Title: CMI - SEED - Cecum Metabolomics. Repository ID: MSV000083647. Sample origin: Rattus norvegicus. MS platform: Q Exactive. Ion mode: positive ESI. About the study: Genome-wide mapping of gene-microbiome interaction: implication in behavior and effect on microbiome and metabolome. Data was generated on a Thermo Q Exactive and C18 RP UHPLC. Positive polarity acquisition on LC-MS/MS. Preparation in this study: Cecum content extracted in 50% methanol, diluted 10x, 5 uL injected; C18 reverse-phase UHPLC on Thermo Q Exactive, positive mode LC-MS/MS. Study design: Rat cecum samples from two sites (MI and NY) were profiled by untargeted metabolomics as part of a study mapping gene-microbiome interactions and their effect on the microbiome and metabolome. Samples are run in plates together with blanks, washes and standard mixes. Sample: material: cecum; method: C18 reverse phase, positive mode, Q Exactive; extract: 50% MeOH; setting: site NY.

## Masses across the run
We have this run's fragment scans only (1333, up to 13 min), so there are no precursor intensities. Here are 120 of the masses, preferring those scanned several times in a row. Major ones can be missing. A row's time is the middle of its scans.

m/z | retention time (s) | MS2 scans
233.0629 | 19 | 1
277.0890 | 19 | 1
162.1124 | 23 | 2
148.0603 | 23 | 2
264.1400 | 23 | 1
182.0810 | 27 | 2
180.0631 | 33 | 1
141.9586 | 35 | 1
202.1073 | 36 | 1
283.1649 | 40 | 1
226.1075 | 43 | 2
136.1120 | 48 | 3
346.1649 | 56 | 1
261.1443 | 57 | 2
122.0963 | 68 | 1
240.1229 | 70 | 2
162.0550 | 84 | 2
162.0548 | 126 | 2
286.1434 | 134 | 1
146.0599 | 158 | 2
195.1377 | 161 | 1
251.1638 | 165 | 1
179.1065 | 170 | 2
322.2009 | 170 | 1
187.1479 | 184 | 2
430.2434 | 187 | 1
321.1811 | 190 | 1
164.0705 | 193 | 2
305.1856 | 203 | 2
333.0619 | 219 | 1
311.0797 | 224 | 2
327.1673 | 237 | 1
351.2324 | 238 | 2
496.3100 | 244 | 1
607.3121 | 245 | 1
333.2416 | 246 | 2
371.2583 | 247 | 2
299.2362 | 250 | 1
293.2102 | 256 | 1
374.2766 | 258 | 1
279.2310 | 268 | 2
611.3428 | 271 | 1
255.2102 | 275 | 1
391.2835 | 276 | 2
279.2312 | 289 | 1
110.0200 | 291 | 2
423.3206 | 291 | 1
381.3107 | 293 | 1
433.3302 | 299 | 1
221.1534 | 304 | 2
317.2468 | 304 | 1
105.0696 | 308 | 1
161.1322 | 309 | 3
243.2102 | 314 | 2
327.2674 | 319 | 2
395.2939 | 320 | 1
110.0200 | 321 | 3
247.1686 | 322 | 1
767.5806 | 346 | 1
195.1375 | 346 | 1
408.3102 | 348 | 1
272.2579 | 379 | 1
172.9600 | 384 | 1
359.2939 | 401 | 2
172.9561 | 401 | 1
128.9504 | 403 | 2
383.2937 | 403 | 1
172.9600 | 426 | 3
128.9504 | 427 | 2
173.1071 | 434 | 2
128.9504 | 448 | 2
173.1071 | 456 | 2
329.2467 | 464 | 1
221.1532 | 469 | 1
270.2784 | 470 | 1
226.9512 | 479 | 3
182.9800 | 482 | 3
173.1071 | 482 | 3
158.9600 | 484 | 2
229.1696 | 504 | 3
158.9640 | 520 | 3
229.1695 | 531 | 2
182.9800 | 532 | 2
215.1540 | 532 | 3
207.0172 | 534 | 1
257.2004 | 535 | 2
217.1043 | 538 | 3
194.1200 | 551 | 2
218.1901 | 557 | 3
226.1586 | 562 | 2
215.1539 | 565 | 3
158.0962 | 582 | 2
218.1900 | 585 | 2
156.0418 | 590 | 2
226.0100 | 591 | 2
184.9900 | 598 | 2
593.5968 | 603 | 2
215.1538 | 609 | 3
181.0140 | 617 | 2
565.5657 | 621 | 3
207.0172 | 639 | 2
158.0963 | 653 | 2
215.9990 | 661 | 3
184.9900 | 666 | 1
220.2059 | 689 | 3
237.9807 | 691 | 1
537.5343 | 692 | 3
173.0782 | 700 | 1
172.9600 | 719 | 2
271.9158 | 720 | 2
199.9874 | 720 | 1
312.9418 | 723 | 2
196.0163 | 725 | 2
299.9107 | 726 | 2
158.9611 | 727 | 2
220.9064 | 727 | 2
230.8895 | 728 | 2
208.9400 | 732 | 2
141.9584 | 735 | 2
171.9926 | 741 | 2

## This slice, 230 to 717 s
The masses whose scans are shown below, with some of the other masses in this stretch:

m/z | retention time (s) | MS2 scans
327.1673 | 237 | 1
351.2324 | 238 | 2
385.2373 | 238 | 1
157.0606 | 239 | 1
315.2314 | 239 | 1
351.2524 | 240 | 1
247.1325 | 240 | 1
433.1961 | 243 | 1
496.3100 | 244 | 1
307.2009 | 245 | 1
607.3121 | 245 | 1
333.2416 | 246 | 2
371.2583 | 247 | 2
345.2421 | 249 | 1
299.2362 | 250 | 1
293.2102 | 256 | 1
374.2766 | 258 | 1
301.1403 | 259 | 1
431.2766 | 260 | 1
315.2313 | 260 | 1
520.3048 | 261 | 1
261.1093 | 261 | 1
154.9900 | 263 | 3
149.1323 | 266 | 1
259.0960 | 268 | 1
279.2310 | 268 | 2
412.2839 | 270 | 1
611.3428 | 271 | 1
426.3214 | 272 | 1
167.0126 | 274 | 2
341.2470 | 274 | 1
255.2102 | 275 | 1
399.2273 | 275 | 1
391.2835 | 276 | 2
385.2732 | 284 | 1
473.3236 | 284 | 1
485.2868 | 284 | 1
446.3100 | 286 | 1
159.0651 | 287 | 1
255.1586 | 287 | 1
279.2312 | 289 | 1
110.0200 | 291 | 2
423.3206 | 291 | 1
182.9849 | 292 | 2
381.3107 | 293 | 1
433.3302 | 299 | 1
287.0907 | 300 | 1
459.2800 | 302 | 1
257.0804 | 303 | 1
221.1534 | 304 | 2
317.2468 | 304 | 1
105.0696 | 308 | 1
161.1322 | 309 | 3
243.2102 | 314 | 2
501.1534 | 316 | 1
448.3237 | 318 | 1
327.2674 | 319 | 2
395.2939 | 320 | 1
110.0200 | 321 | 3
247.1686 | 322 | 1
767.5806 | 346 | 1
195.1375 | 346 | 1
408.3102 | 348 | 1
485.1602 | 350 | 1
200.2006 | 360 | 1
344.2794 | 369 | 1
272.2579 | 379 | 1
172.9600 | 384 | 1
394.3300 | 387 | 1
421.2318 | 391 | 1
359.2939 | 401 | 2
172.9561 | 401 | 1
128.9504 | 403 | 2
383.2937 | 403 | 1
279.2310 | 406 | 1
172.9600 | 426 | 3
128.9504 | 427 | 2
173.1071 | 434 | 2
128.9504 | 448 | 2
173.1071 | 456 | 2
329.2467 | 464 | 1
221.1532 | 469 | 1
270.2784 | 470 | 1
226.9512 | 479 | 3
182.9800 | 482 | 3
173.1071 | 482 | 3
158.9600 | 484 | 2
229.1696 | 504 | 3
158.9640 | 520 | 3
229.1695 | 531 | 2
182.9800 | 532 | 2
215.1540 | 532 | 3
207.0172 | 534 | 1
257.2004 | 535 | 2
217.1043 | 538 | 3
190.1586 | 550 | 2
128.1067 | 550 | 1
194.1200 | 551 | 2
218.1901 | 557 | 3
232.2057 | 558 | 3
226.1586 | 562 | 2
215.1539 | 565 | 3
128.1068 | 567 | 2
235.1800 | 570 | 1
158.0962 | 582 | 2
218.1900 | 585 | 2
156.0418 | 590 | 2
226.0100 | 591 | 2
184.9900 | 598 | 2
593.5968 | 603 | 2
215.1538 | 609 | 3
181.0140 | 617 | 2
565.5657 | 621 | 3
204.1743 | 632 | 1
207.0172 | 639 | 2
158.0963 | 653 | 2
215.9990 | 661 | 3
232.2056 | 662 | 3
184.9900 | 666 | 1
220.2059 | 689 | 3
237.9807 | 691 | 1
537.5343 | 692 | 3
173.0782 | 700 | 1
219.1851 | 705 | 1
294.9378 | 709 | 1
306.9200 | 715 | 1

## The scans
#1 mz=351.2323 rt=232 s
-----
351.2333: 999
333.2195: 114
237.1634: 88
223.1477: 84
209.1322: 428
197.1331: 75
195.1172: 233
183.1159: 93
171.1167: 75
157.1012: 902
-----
The ion is C24H31O2+. Confidence 0.96.
Annotated peaks: m/z 351.2333 C24H31O2+ (precursor) | m/z 237.1634 C18H21+ | m/z 223.1477 C17H19+ | m/z 209.1322 C16H17+ | m/z 197.1331 C15H17+ | m/z 195.1172 C15H15+ | m/z 183.1159 C14H15+ | m/z 171.1167 C13H15+ | m/z 157.1012 C12H13+

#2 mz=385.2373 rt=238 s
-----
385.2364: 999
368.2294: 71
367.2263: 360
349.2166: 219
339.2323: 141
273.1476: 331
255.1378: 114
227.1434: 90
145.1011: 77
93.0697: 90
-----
The ion is C24H33O4+. Confidence 1.00. Likely class: Steroids and steroid derivatives.
Annotated peaks: m/z 385.2364 C24H33O4+ (precursor) | m/z 367.2263 C24H31O3+ (loss of H2O) | m/z 349.2166 C24H29O2+ (loss of 2 H2O) | m/z 339.2323 C23H31O2+ (loss of CH2O2) | m/z 273.1476 C17H21O3+ | m/z 255.1378 C17H19O2+ | m/z 227.1434 C16H19O+ | m/z 145.1011 C11H13+ | m/z 93.0697 C7H9+

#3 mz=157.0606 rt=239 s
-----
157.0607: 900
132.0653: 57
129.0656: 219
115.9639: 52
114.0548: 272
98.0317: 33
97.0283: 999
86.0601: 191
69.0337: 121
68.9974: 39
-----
Likely formula C6H8N2O3 ([M+H]+, ion C6H9N2O3+). Confidence 0.98. Likely class: Diazines.
Annotated peaks: m/z 157.0607 C6H9N2O3+ (precursor) | m/z 129.0656 C5H9N2O2+ (loss of CO) | m/z 114.0548 C5H8NO2+ (loss of HNCO) | m/z 97.0283 C5H5O2+ (loss of CH4N2O) | m/z 86.0601 C4H8NO+ (loss of C2HNO2) | m/z 69.0337 C4H5O+ (loss of C2H4N2O2)
Candidates for C6H8N2O3 [M+H]+, with the chance of each: 5-ethyl-1,3-diazinane-2,4,6-trione, CCC1C(=O)NC(=O)NC1=O (44%) | 6-(hydroxymethylidene)-5-methyl-1,3-diazinane-2,4-dione, CC1C(=O)NC(=O)NC1=CO (9%) | 4-methyl-2,6-dioxo-1,3-diazinane-5-carbaldehyde, CC1NC(=O)NC(=O)C1C=O (4%) | not listed (43%)

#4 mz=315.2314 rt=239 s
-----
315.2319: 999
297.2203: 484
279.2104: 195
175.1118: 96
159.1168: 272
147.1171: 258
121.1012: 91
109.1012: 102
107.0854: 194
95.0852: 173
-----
The ion is C21H31O2+. Confidence 1.00. Likely class: Steroids and steroid derivatives.
Annotated peaks: m/z 315.2319 C21H31O2+ (precursor) | m/z 297.2203 C21H29O+ (loss of H2O) | m/z 279.2104 C21H27+ (loss of 2 H2O) | m/z 175.1118 C12H15O+ | m/z 159.1168 C12H15+ | m/z 147.1171 C11H15+ | m/z 121.1012 C9H13+ | m/z 109.1012 C8H13+ | m/z 107.0854 C8H11+ | m/z 95.0852 C7H11+

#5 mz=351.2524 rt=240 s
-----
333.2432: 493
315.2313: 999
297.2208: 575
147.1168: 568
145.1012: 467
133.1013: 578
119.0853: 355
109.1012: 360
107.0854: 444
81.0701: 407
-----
Likely formula C21H34O4 ([M+H]+, ion C21H35O4+). Confidence 0.93. Likely class: Steroids and steroid derivatives.
Annotated peaks: m/z 333.2432 C21H33O3+ (loss of H2O) | m/z 315.2313 C21H31O2+ (loss of 2 H2O) | m/z 297.2208 C21H29O+ (loss of 3 H2O) | m/z 147.1168 C11H15+ | m/z 145.1012 C11H13+ | m/z 133.1013 C10H13+ | m/z 119.0853 C9H11+ | m/z 109.1012 C8H13+ | m/z 107.0854 C8H11+ | m/z 81.0701 C6H9+
Candidates for C21H34O4 [M+H]+, with the chance of each: 3alpha,20alpha,21-Trihydroxy-5beta-pregnane-11-one, CC12CC(=O)C3C(CCC4CC(O)CCC43C)C1CCC2C(O)CO (30%) | Pregnanetriolone, CC(O)C1(O)CCC2C3CCC4CC(O)CCC4(C)C3C(=O)CC21C (7%) | not listed (63%)

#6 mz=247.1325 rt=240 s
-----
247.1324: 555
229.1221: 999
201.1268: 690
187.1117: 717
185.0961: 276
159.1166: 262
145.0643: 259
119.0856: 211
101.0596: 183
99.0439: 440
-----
The ion is C15H19O3+. Confidence 1.00.
Annotated peaks: m/z 247.1324 C15H19O3+ (precursor) | m/z 229.1221 C15H17O2+ (loss of H2O) | m/z 201.1268 C14H17O+ (loss of CH2O2) | m/z 187.1117 C13H15O+ (loss of C2H4O2) | m/z 185.0961 C13H13O+ (loss of C2H6O2) | m/z 159.1166 C12H15+ (loss of C3H4O3) | m/z 145.0643 C10H9O+ | m/z 119.0856 C9H11+ | m/z 101.0596 C5H9O2+ | m/z 99.0439 C5H7O2+

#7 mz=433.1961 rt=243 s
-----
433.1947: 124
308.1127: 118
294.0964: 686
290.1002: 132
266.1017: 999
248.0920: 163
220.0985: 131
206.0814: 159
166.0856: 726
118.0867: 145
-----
The ion is C22H29N2O7+. Confidence 0.98.
Annotated peaks: m/z 433.1947 C22H29N2O7+ (precursor) | m/z 308.1127 C15H18NO6+ | m/z 294.0964 C14H16NO6+ | m/z 266.1017 C13H16NO5+ | m/z 248.0920 C13H14NO4+ | m/z 220.0985 C15H12N2+• | m/z 206.0814 C11H12NO3+ | m/z 166.0856 C9H12NO2+ | m/z 118.0867 C5H12NO2+

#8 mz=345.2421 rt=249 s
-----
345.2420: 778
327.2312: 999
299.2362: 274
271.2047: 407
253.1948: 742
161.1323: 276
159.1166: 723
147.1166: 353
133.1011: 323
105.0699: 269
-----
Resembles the [M+H-2H2O]+ spectrum of 3a,4b,7a-trihydroxy-5b-cholanoic acid (CC(CCC(=O)O)C1CCC2C3C(O)CC4C(O)C(O)CCC4(C)C3CCC12C, m/z 373.2737); the precursor differs by -C2H4. That gives C22H33O3+. Treat the relationship as a lead only.
Annotated peaks: m/z 345.2420 C22H33O3+ (precursor) | m/z 327.2312 C22H31O2+ (loss of H2O) | m/z 161.1323 C12H17+ | m/z 159.1166 C12H15+ | m/z 147.1166 C11H15+ | m/z 133.1011 C10H13+ | m/z 105.0699 C8H9+

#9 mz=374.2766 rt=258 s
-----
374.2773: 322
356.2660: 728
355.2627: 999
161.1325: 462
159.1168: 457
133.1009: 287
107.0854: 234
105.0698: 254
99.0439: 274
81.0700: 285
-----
The ion is C24H37O3+. What was isolated is the M+1 isotope of that ion. Confidence 0.97.

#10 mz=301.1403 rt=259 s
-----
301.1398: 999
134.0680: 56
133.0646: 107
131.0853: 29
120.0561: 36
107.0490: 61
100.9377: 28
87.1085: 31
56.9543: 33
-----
Best ion formula, uncertain: C16H22NaO4+. This scan alone may not settle the call. Confidence 0.74.
Annotated peaks: m/z 301.1398 C16H22NaO4+ (precursor) | m/z 133.0646 C9H9O+ | m/z 131.0853 C10H11+ | m/z 120.0561 C8H8O+• | m/z 107.0490 C7H7O+

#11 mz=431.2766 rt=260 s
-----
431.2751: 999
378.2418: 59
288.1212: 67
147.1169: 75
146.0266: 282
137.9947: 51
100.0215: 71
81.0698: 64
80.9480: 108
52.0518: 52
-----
Best ion formula, uncertain: C24H40NaO5+. This scan alone may not settle the call.

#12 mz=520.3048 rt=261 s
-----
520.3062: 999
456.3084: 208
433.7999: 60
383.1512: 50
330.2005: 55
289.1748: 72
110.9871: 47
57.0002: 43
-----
The ion is C27H47NNaO5S+. This scan alone may not settle the call.

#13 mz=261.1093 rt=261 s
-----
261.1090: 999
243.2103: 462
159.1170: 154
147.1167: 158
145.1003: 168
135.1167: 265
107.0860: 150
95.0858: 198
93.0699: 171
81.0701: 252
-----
Likely formula C13H18O4 ([M+Na]+, ion C13H18NaO4+). This scan alone may not settle the call. Confidence 0.71.
Annotated peaks: m/z 261.1090 C13H18NaO4+ (precursor) | m/z 159.1170 C12H15+ | m/z 147.1167 C11H15+ | m/z 145.1003 C11H13+ | m/z 135.1167 C10H15+ | m/z 107.0860 C8H11+ | m/z 95.0858 C7H11+ | m/z 93.0699 C7H9+ | m/z 81.0701 C6H9+

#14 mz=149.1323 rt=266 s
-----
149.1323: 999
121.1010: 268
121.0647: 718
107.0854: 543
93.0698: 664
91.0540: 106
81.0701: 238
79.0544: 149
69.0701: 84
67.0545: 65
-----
The ion is C11H17+. Confidence 1.00.
Annotated peaks: m/z 149.1323 C11H17+ (precursor) | m/z 121.1010 C9H13+ (loss of C2H4) | m/z 107.0854 C8H11+ (loss of C3H6) | m/z 93.0698 C7H9+ (loss of C4H8) | m/z 91.0540 C7H7+ (loss of C4H10) | m/z 81.0701 C6H9+ (loss of C5H8) | m/z 79.0544 C6H7+ (loss of C5H10) | m/z 69.0701 C5H9+ (loss of C6H8) | m/z 67.0545 C5H7+ (loss of C6H10)

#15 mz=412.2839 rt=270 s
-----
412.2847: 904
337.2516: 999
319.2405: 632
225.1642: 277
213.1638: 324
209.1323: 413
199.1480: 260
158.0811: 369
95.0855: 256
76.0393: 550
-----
Level 3: related to the [M+H-2H2O]+ ion of Glycoursodeoxycholic acid, CC(CCC(=O)NCC(=O)O)C1CCC2C3C(O)CC4CC(O)CCC4(C)C3CCC12C, with -H2 (-2.0157 Da). Ion formula C26H38NO3+. The link is tentative.
Annotated peaks: m/z 412.2847 C26H38NO3+ (precursor) | m/z 337.2516 C24H33O+ (loss of C2H5NO2) | m/z 319.2405 C24H31+ (loss of C2H7NO3) | m/z 225.1642 C17H21+ | m/z 213.1638 C16H21+ | m/z 209.1323 C16H17+ | m/z 199.1480 C15H19+ | m/z 158.0811 C7H12NO3+ | m/z 95.0855 C7H11+ | m/z 76.0393 C2H6NO2+

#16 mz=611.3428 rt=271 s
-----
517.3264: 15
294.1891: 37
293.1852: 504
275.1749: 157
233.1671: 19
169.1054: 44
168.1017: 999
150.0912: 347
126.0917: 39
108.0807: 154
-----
Best ion formula, uncertain: C33H47N4O7+. Confidence 0.83. Likely class: Tetrapyrroles and derivatives. This scan alone may not settle the call.
Annotated peaks: m/z 293.1852 C16H25N2O3+ | m/z 275.1749 C16H23N2O2+ | m/z 168.1017 C9H14NO2+ | m/z 150.0912 C9H12NO+ | m/z 108.0807 C7H10N+

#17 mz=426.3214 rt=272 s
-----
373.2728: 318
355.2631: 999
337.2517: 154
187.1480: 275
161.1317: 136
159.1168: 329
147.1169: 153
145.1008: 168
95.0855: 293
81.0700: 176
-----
[M+NH4]+ of C24H40O5; best candidate, uncertain: Muricholic acid, CC(CCC(=O)O)C1CCC2C3C(O)C(O)C4CC(O)CCC4(C)C3CCC12C. Confidence 0.70. Likely class: Steroids and steroid derivatives.
Annotated peaks: m/z 373.2728 C24H37O3+ (loss of 2 H2O + NH3) | m/z 355.2631 C24H35O2+ | m/z 337.2517 C24H33O+ | m/z 187.1480 C14H19+ | m/z 161.1317 C12H17+ | m/z 159.1168 C12H15+ | m/z 147.1169 C11H15+ | m/z 145.1008 C11H13+ | m/z 95.0855 C7H11+ | m/z 81.0700 C6H9+
Candidates for C24H40O5 [M+NH4]+, with the chance of each: Muricholic acid, CC(CCC(=O)O)C1CCC2C3C(O)C(O)C4CC(O)CCC4(C)C3CCC12C (70%) | CC(CCC(=O)O)C1CCC2C3C(O)CC4CC(O)CCC4(C)C3C(O)CC12C (5%) | not listed (25%)

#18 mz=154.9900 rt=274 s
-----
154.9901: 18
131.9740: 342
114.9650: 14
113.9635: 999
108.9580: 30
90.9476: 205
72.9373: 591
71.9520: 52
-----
Reads as inorganic or metal-containing ion. Confidence 0.80.

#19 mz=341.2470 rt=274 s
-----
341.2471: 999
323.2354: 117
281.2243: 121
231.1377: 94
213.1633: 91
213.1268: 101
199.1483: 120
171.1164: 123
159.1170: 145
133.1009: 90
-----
Likely formula C23H36O4 ([M+H-2H2O]+, ion C23H33O2+). Confidence 0.84. Likely class: Steroids and steroid derivatives.
Annotated peaks: m/z 341.2471 C23H33O2+ (precursor) | m/z 323.2354 C23H31O+ (loss of H2O) | m/z 231.1377 C15H19O2+ | m/z 213.1633 C16H21+ | m/z 213.1268 C15H17O+ | m/z 199.1483 C15H19+ | m/z 171.1164 C13H15+ | m/z 159.1170 C12H15+ | m/z 133.1009 C10H13+
Candidates for C23H36O4 [M+H-2H2O]+, with the chance of each: CC(CC(=O)O)C1CCC2C3C=CC4CC(O)CCC4(C)C3CC(O)C12C (8%) | CC(CC(=O)O)C1C=CC2C3C(O)CC4CC(O)CCC4(C)C3CCC12C (in silico) (3%) | not listed (89%)

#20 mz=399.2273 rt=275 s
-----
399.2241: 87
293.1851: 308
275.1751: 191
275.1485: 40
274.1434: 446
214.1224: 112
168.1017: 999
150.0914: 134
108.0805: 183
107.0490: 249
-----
Likely formula C23H30N2O4 ([M+H]+, ion C23H31N2O4+). Confidence 0.84.
Annotated peaks: m/z 399.2241 C23H31N2O4+ (precursor) | m/z 293.1851 C16H25N2O3+ | m/z 275.1751 C16H23N2O2+ | m/z 274.1434 C16H20NO3+ | m/z 214.1224 C14H16NO+ | m/z 168.1017 C9H14NO2+ | m/z 150.0914 C9H12NO+ | m/z 108.0805 C7H10N+ | m/z 107.0490 C7H7O+

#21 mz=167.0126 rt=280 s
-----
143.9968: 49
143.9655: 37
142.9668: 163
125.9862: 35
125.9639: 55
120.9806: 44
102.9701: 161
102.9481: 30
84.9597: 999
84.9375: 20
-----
Reads as inorganic or metal-containing ion. Confidence 0.80.

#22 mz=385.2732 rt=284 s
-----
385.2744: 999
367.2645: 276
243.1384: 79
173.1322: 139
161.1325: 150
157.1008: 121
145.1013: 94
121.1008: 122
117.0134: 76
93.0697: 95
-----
The ion is C25H37O3+. Confidence 0.96. Likely class: Steroids and steroid derivatives.
Annotated peaks: m/z 385.2744 C25H37O3+ (precursor) | m/z 243.1384 C16H19O2+ | m/z 173.1322 C13H17+ | m/z 161.1325 C12H17+ | m/z 157.1008 C12H13+ | m/z 145.1013 C11H13+ | m/z 121.1008 C9H13+ | m/z 93.0697 C7H9+
Candidates for C25H38O4 [M+H-H2O]+, with the chance of each: 5beta-Cholanic acid 3,7-dione methyl ester, COC(=O)CCC(C)C1CCC2C3C(=O)CC4CC(=O)CCC4(C)C3CCC12C (5%) | Methyl 3,6-dioxo-5beta-cholan-24-oate, COC(=O)CCC(C)C1CCC2C3CC(=O)C4CC(=O)CCC4(C)C3CCC12C (3%) | CC=C1C(=O)C2C3CCC(CCCC(=O)O)C3(C)CCC2C2(C)CCC(O)CC12 (3%) | not listed (89%)

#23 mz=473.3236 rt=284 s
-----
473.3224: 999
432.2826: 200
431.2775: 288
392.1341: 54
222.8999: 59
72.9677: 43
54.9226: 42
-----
Best ion formula, uncertain: C27H46NaO5+. Confidence 0.55.
Annotated peaks: m/z 473.3224 C27H46NaO5+ (precursor) | m/z 432.2826 C24H41NaO5+• | m/z 431.2775 C24H40NaO5+ (loss of C3H6)
Candidates for C27H46O5 [M+Na]+, with the chance of each: CC(C)OC(=O)CCC(C)C1CCC2C3C(O)CC4CC(O)CCC4(C)C3CC(O)C12C (39%) | not listed (61%)

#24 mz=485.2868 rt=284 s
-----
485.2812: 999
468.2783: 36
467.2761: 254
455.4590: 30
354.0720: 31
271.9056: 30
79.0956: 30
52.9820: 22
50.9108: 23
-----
Precursor loses H2O to 467.2761. Tentative formulas, best first: C22H46O9P+ 0.54; C27H42NaO6+ 0.11. Top candidate: [M+H]+ of C22H45O9P. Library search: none.

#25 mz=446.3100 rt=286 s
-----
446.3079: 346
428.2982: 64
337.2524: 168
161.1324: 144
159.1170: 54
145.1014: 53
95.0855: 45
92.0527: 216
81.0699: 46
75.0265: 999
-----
Best ion formula, uncertain: C27H44NO2S+. Confidence 0.72.
Annotated peaks: m/z 446.3079 C27H44NO2S+ (precursor) | m/z 428.2982 C27H42NOS+ (loss of H2O) | m/z 337.2524 C24H33O+ | m/z 161.1324 C12H17+ | m/z 159.1170 C12H15+ | m/z 145.1014 C11H13+ | m/z 95.0855 C7H11+ | m/z 92.0527 C3H10NS+ | m/z 81.0699 C6H9+ | m/z 75.0265 C3H7S+
Candidates, with the chance of each: CSCCNC(=O)CCC(C)C1CCC2C3C(O)C(O)C4CC(O)CCC4(C)C3CCC12C as [M+H-2H2O]+ (17%) | CSCCNC(=O)CCC(C)C1CCC2C3C(O)CC4CC(=O)CCC4(C)C3CCC12C as [M+H-H2O]+ (in silico) (6%) | not listed (77%)

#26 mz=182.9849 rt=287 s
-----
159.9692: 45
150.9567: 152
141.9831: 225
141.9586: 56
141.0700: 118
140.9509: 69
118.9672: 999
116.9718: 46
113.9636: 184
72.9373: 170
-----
Reads as inorganic or metal-containing ion. Confidence 0.80.

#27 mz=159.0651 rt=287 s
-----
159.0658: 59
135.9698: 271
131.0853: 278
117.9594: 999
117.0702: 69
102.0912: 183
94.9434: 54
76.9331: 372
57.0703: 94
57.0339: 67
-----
Reads as inorganic or metal-containing ion. This scan alone may not settle the call. Confidence 0.78.

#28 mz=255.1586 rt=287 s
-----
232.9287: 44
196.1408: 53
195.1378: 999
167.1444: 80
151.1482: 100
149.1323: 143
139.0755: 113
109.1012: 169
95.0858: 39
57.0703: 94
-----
Likely formula C14H22O4 ([M+H]+, ion C14H23O4+). Confidence 0.90.
Annotated peaks: m/z 195.1378 C12H19O2+ (loss of C2H4O2) | m/z 151.1482 C11H19+ | m/z 149.1323 C11H17+ | m/z 139.0755 C8H11O2+ | m/z 109.1012 C8H13+ | m/z 57.0703 C4H9+

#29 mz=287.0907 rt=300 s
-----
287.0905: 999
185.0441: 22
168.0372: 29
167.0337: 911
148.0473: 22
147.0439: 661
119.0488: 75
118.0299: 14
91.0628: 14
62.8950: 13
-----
Level 2: Sakuranetin | C16H14O5 | [M+H]+ | COc1cc(O)c2c(c1)OC(c1ccc(O)cc1)CC2=O. Class: Phenylpropanoids and polyketides / Flavonoids.
Annotated peaks: m/z 287.0905 C16H15O5+ (precursor) | m/z 167.0337 C8H7O4+ | m/z 147.0439 C9H7O2+ | m/z 119.0488 C8H7O+

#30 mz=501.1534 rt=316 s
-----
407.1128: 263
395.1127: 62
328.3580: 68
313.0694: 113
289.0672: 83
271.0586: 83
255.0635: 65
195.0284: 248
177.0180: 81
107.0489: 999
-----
Likely formula C29H24O8 ([M+H]+, ion C29H25O8+). Confidence 0.94. Likely class: Diarylheptanoids.
Annotated peaks: m/z 407.1128 C23H19O7+ (loss of C6H6O) | m/z 395.1127 C22H19O7+ | m/z 313.0694 C17H13O6+ | m/z 195.0284 C9H7O5+ | m/z 177.0180 C9H5O4+ | m/z 107.0489 C7H7O+
Candidates for C29H24O8 [M+H]+, with the chance of each: gericudranin D, O=C1c2c(O)c(Cc3ccc(O)cc3)c(O)c(Cc3ccc(O)cc3)c2OC(c2ccc(O)cc2)C1O (13%) | not listed (87%)

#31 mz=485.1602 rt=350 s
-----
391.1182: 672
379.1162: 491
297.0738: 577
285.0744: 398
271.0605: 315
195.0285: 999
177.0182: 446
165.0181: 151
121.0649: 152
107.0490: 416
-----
Likely formula C29H24O7 ([M+H]+, ion C29H25O7+). Confidence 0.98. Likely class: Diarylheptanoids.
Annotated peaks: m/z 391.1182 C23H19O6+ (loss of C6H6O) | m/z 379.1162 C22H19O6+ | m/z 285.0744 C16H13O5+ | m/z 271.0605 C15H11O5+ | m/z 195.0285 C9H7O5+ | m/z 177.0182 C9H5O4+ | m/z 165.0181 C8H5O4+ | m/z 121.0649 C8H9O+ | m/z 107.0490 C7H7O+

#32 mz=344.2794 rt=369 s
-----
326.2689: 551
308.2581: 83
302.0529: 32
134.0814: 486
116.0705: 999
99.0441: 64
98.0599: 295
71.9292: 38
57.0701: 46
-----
The ion is C19H38NO4+. Confidence 1.00.
Annotated peaks: m/z 326.2689 C19H36NO3+ (loss of H2O) | m/z 308.2581 C19H34NO2+ (loss of 2 H2O) | m/z 134.0814 C5H12NO3+ | m/z 116.0705 C5H10NO2+ | m/z 99.0441 C5H7O2+ | m/z 98.0599 C5H8NO+ | m/z 57.0701 C4H9+

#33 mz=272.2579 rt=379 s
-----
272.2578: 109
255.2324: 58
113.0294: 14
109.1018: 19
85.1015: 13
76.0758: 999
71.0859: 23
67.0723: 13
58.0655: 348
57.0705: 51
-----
[M+H]+ of C16H33NO2; a weak lead is N-(2-hydroxypropyl)tridecanamide, CCCCCCCCCCCCC(=O)NCC(C)O or something close to it. Confidence 0.52. Likely class: Fatty Acyls.
Annotated peaks: m/z 272.2578 C16H34NO2+ (precursor) | m/z 255.2324 C16H31O2+ (loss of NH3) | m/z 76.0758 C3H10NO+ | m/z 58.0655 C3H8N+ | m/z 57.0705 C4H9+

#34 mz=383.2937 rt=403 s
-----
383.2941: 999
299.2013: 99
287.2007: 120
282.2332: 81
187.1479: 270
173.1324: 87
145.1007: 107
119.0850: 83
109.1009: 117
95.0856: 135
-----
The ion is C26H39O2+. Confidence 0.98.
Annotated peaks: m/z 383.2941 C26H39O2+ (precursor) | m/z 299.2013 C20H27O2+ (loss of C6H12) | m/z 287.2007 C19H27O2+ (loss of C7H12) | m/z 282.2332 C21H30+• | m/z 187.1479 C14H19+ | m/z 173.1324 C13H17+ | m/z 145.1007 C11H13+ | m/z 119.0850 C9H11+ | m/z 109.1009 C8H13+ | m/z 95.0856 C7H11+
Candidates for C26H42O4 [M+H-2H2O]+, with the chance of each: COC(=O)C(C)C1CCC2(C)C3=C(CC(O)C12C)C1(C)CCC(O)C(C)(C)C1CC3 (7%) | CC=C1C(O)C2C(CCC3(C)C(C(C)CCC(=O)O)CCC23)C2(C)CCC(O)CC12 (6%) | not listed (87%)

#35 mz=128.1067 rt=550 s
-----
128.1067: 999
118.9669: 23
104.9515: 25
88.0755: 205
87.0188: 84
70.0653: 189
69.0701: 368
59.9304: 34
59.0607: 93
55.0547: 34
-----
The ion is C7H14NO+. Confidence 0.99.
Annotated peaks: m/z 128.1067 C7H14NO+ (precursor) | m/z 88.0755 C4H10NO+ (loss of C3H4) | m/z 70.0653 C4H8N+ (loss of C3H6O) | m/z 69.0701 C5H9+ (loss of C2H5NO) | m/z 55.0547 C4H7+ (loss of C3H7NO)
Candidates for C7H13NO [M+H]+, with the chance of each: 1-acetylpiperidine, CC(=O)N1CCCCC1 (13%) | not listed (87%)

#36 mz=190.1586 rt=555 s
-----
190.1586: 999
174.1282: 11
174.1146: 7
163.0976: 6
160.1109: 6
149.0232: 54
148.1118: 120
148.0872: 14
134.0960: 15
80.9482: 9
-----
The ion is C13H20N+. Confidence 1.00.
Annotated peaks: m/z 190.1586 C13H20N+ (precursor) | m/z 174.1282 C12H16N+ (loss of CH4) | m/z 148.1118 C10H14N+ (loss of C3H6) | m/z 134.0960 C9H12N+ (loss of C4H8)
Candidates for C13H19N [M+H]+, with the chance of each: 3,3-dimethyl-6-propan-2-yl-1,2-dihydroindole, CC(C)c1ccc2c(c1)NCC2(C)C (4%) | 2-methyl-8-propan-2-yl-1,2,3,4-tetrahydroquinoline, CC1CCc2cccc(C(C)C)c2N1 (4%) | 3,3-dimethyl-7-propan-2-yl-1,2-dihydroindole, CC(C)c1cccc2c1NCC2(C)C (4%) | not listed (88%)

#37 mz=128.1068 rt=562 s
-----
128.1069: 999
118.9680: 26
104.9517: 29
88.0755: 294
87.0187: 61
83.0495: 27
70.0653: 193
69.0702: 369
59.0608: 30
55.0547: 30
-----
The ion is C7H14NO+. Confidence 0.99.
Annotated peaks: m/z 128.1069 C7H14NO+ (precursor) | m/z 88.0755 C4H10NO+ (loss of C3H4) | m/z 83.0495 C5H7O+ (loss of C2H7N) | m/z 70.0653 C4H8N+ (loss of C3H6O) | m/z 69.0702 C5H9+ (loss of C2H5NO) | m/z 55.0547 C4H7+ (loss of C3H7NO)
Candidates for C7H13NO [M+H]+, with the chance of each: 1-acetylpiperidine, CC(=O)N1CCCCC1 (13%) | not listed (87%)

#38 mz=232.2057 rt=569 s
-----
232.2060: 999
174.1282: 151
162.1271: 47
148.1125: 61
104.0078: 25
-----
The ion is C16H26N+. Confidence 1.00.
Annotated peaks: m/z 232.2060 C16H26N+ (precursor) | m/z 174.1282 C12H16N+ (loss of C4H10) | m/z 162.1271 C11H16N+ (loss of C5H10) | m/z 148.1125 C10H14N+ (loss of C6H12)

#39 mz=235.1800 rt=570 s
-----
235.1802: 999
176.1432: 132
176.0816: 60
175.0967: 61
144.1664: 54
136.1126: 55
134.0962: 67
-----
The ion is C14H23N2O+. Confidence 0.99.
Annotated peaks: m/z 235.1802 C14H23N2O+ (precursor) | m/z 176.1432 C12H18N+ (loss of C2H5NO) | m/z 136.1126 C9H14N+ (loss of C5H9NO) | m/z 134.0962 C9H12N+

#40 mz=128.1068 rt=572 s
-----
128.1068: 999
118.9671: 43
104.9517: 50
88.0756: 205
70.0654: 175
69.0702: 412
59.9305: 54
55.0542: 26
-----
The ion is C7H14NO+. Confidence 0.99.
Annotated peaks: m/z 128.1068 C7H14NO+ (precursor) | m/z 88.0756 C4H10NO+ (loss of C3H4) | m/z 70.0654 C4H8N+ (loss of C3H6O) | m/z 69.0702 C5H9+ (loss of C2H5NO) | m/z 55.0542 C4H7+ (loss of C3H7NO)
Candidates for C7H13NO [M+H]+, with the chance of each: 1-acetylpiperidine, CC(=O)N1CCCCC1 (13%) | not listed (87%)

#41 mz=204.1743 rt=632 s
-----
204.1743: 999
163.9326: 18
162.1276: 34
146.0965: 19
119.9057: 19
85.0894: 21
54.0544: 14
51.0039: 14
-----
The ion is C14H22N+. Confidence 0.91.
Annotated peaks: m/z 204.1743 C14H22N+ (precursor) | m/z 162.1276 C11H16N+ (loss of C3H6) | m/z 146.0965 C10H12N+ (loss of C4H10)

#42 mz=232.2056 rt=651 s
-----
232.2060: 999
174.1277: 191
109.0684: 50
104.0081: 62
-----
The ion is C16H26N+. Confidence 0.98.
Annotated peaks: m/z 232.2060 C16H26N+ (precursor) | m/z 174.1277 C12H16N+ (loss of C4H10)

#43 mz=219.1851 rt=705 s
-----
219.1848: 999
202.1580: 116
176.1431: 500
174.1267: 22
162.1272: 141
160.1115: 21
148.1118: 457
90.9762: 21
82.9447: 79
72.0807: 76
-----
Likely formula C14H22N2 ([M+H]+, ion C14H23N2+). Confidence 0.97.
Annotated peaks: m/z 219.1848 C14H23N2+ (precursor) | m/z 202.1580 C14H20N+ (loss of NH3) | m/z 176.1431 C12H18N+ (loss of C2H5N) | m/z 174.1267 C12H16N+ (loss of C2H7N) | m/z 162.1272 C11H16N+ (loss of C3H7N) | m/z 160.1115 C11H14N+ (loss of C3H9N) | m/z 148.1118 C10H14N+ (loss of C4H9N) | m/z 72.0807 C4H10N+

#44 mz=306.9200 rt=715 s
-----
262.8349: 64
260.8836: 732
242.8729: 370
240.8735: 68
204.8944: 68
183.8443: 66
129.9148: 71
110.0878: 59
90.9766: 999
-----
Reads as inorganic or metal-containing ion. Confidence 0.80.

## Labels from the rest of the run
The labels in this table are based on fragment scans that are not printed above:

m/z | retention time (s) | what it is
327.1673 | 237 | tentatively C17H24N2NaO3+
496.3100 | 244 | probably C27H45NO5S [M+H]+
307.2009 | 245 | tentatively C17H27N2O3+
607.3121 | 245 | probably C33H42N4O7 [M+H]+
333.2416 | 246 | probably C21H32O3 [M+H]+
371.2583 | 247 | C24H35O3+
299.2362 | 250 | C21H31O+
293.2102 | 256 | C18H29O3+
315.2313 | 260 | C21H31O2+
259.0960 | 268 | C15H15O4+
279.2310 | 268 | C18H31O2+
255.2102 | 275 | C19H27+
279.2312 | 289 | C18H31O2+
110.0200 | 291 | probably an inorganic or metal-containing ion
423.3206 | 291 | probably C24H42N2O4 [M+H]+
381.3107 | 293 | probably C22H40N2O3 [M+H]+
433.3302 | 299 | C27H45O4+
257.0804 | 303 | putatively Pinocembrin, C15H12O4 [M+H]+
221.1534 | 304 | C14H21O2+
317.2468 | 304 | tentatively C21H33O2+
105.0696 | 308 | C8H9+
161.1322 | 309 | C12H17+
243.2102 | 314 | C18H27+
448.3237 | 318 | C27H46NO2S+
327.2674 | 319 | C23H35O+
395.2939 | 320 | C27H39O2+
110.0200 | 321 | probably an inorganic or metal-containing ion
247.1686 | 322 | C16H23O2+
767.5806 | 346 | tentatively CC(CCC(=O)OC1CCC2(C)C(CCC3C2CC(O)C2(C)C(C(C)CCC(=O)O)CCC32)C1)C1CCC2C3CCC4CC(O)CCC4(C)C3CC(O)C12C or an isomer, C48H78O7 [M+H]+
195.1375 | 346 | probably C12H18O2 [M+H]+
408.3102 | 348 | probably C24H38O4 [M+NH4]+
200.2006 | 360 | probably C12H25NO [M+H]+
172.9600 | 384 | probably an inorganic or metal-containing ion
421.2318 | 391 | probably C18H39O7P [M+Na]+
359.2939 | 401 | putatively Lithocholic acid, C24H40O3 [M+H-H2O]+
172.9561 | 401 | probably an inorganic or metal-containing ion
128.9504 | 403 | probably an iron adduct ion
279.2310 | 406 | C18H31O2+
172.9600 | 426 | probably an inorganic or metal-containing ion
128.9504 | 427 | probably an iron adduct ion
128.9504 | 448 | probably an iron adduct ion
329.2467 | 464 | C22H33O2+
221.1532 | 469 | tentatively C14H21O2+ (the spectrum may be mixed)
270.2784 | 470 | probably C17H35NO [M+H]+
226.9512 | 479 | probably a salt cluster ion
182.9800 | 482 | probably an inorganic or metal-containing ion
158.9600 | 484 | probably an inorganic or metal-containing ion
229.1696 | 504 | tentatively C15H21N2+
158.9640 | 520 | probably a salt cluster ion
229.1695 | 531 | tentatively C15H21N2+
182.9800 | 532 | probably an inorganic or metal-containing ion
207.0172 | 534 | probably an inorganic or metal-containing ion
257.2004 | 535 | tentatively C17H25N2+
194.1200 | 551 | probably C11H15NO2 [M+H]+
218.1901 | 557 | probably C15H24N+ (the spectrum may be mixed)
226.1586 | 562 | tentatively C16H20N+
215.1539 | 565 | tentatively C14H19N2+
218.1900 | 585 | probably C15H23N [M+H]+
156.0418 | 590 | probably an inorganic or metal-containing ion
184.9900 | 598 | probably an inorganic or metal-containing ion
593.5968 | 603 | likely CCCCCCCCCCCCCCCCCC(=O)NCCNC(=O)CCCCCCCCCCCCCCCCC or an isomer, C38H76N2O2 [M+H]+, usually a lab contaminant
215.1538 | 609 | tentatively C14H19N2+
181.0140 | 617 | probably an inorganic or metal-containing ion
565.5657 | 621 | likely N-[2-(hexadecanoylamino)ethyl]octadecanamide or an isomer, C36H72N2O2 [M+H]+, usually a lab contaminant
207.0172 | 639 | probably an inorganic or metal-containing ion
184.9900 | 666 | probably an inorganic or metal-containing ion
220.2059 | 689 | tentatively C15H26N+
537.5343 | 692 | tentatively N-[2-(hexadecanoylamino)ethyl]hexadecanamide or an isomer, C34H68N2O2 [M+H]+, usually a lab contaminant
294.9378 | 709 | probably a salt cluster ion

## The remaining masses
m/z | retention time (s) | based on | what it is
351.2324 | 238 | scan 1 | C24H31O2+
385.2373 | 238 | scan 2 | C24H33O4+
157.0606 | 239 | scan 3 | probably C6H8N2O3 [M+H]+
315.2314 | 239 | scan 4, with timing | probably [M+H-2H2O]+ of the molecule that gives 351.2524 (C21H34O4)
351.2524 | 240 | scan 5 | probably C21H34O4 [M+H]+
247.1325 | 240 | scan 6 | C15H19O3+
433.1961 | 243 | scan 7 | C22H29N2O7+
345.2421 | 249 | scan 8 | C22H33O3+
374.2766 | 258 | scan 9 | perhaps an isotope peak of C24H37O3+
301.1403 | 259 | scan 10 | tentatively C16H22NaO4+
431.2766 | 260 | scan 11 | tentatively C24H40NaO5+
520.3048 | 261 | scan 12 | probably C27H47NNaO5S+
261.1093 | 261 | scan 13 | probably C13H18O4 [M+Na]+
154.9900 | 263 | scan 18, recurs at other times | probably an inorganic or metal-containing ion (perhaps background, or a peak's tail)
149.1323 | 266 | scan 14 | C11H17+
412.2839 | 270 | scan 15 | C26H38NO3+
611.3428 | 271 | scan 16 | tentatively C33H47N4O7+
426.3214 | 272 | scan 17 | tentatively Muricholic acid, C24H40O5 [M+NH4]+
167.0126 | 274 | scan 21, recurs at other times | probably an inorganic or metal-containing ion (perhaps background, or a peak's tail)
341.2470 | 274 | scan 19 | probably C23H36O4 [M+H-2H2O]+
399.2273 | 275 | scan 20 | probably C23H30N2O4 [M+H]+
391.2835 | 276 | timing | probably [M+H-H2O]+ of the molecule that gives 426.3214 (tentatively Muricholic acid)
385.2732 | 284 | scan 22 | C25H37O3+
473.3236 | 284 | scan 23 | tentatively C27H46NaO5+
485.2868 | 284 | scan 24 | no label
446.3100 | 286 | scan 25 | tentatively C27H44NO2S+
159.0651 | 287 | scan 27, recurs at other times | probably an inorganic or metal-containing ion (perhaps background, or a peak's tail)
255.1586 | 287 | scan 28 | probably C14H22O4 [M+H]+
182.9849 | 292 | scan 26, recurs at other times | probably an inorganic or metal-containing ion (perhaps background, or a peak's tail)
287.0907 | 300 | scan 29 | putatively Sakuranetin, C16H14O5 [M+H]+
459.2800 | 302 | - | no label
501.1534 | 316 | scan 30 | probably C29H24O8 [M+H]+
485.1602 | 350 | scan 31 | probably C29H24O7 [M+H]+
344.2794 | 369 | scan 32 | C19H38NO4+
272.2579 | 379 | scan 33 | tentatively N-(2-hydroxypropyl)tridecanamide or an isomer, C16H33NO2 [M+H]+
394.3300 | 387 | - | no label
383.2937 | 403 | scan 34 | C26H39O2+
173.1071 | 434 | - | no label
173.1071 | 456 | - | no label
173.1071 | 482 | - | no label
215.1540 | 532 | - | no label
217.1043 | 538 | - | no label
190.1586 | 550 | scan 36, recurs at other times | C13H20N+ (perhaps background, or a peak's tail)
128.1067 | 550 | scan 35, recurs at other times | C7H14NO+ (perhaps background, or a peak's tail)
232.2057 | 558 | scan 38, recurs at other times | C16H26N+ (perhaps background, or a peak's tail)
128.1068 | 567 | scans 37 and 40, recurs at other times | C7H14NO+ (perhaps background, or a peak's tail)
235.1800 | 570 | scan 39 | C14H23N2O+
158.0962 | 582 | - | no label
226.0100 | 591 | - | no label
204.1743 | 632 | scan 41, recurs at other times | C14H22N+ (perhaps background, or a peak's tail)
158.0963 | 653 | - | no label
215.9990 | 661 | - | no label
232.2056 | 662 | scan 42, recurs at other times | C16H26N+ (perhaps background, or a peak's tail)
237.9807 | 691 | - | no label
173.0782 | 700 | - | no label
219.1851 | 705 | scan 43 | probably C14H22N2 [M+H]+
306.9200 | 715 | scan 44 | probably an inorganic or metal-containing ion

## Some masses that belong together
- At 240 s, 2 masses probably come from one molecule, C21H34O4: 351.2524 [M+H]+ and 315.2314 [M+H-2H2O]+.
- At 272 s, 2 masses probably come from one molecule, tentatively Muricholic acid (C24H40O5): 426.3214 [M+NH4]+ and 391.2835 [M+H-H2O]+.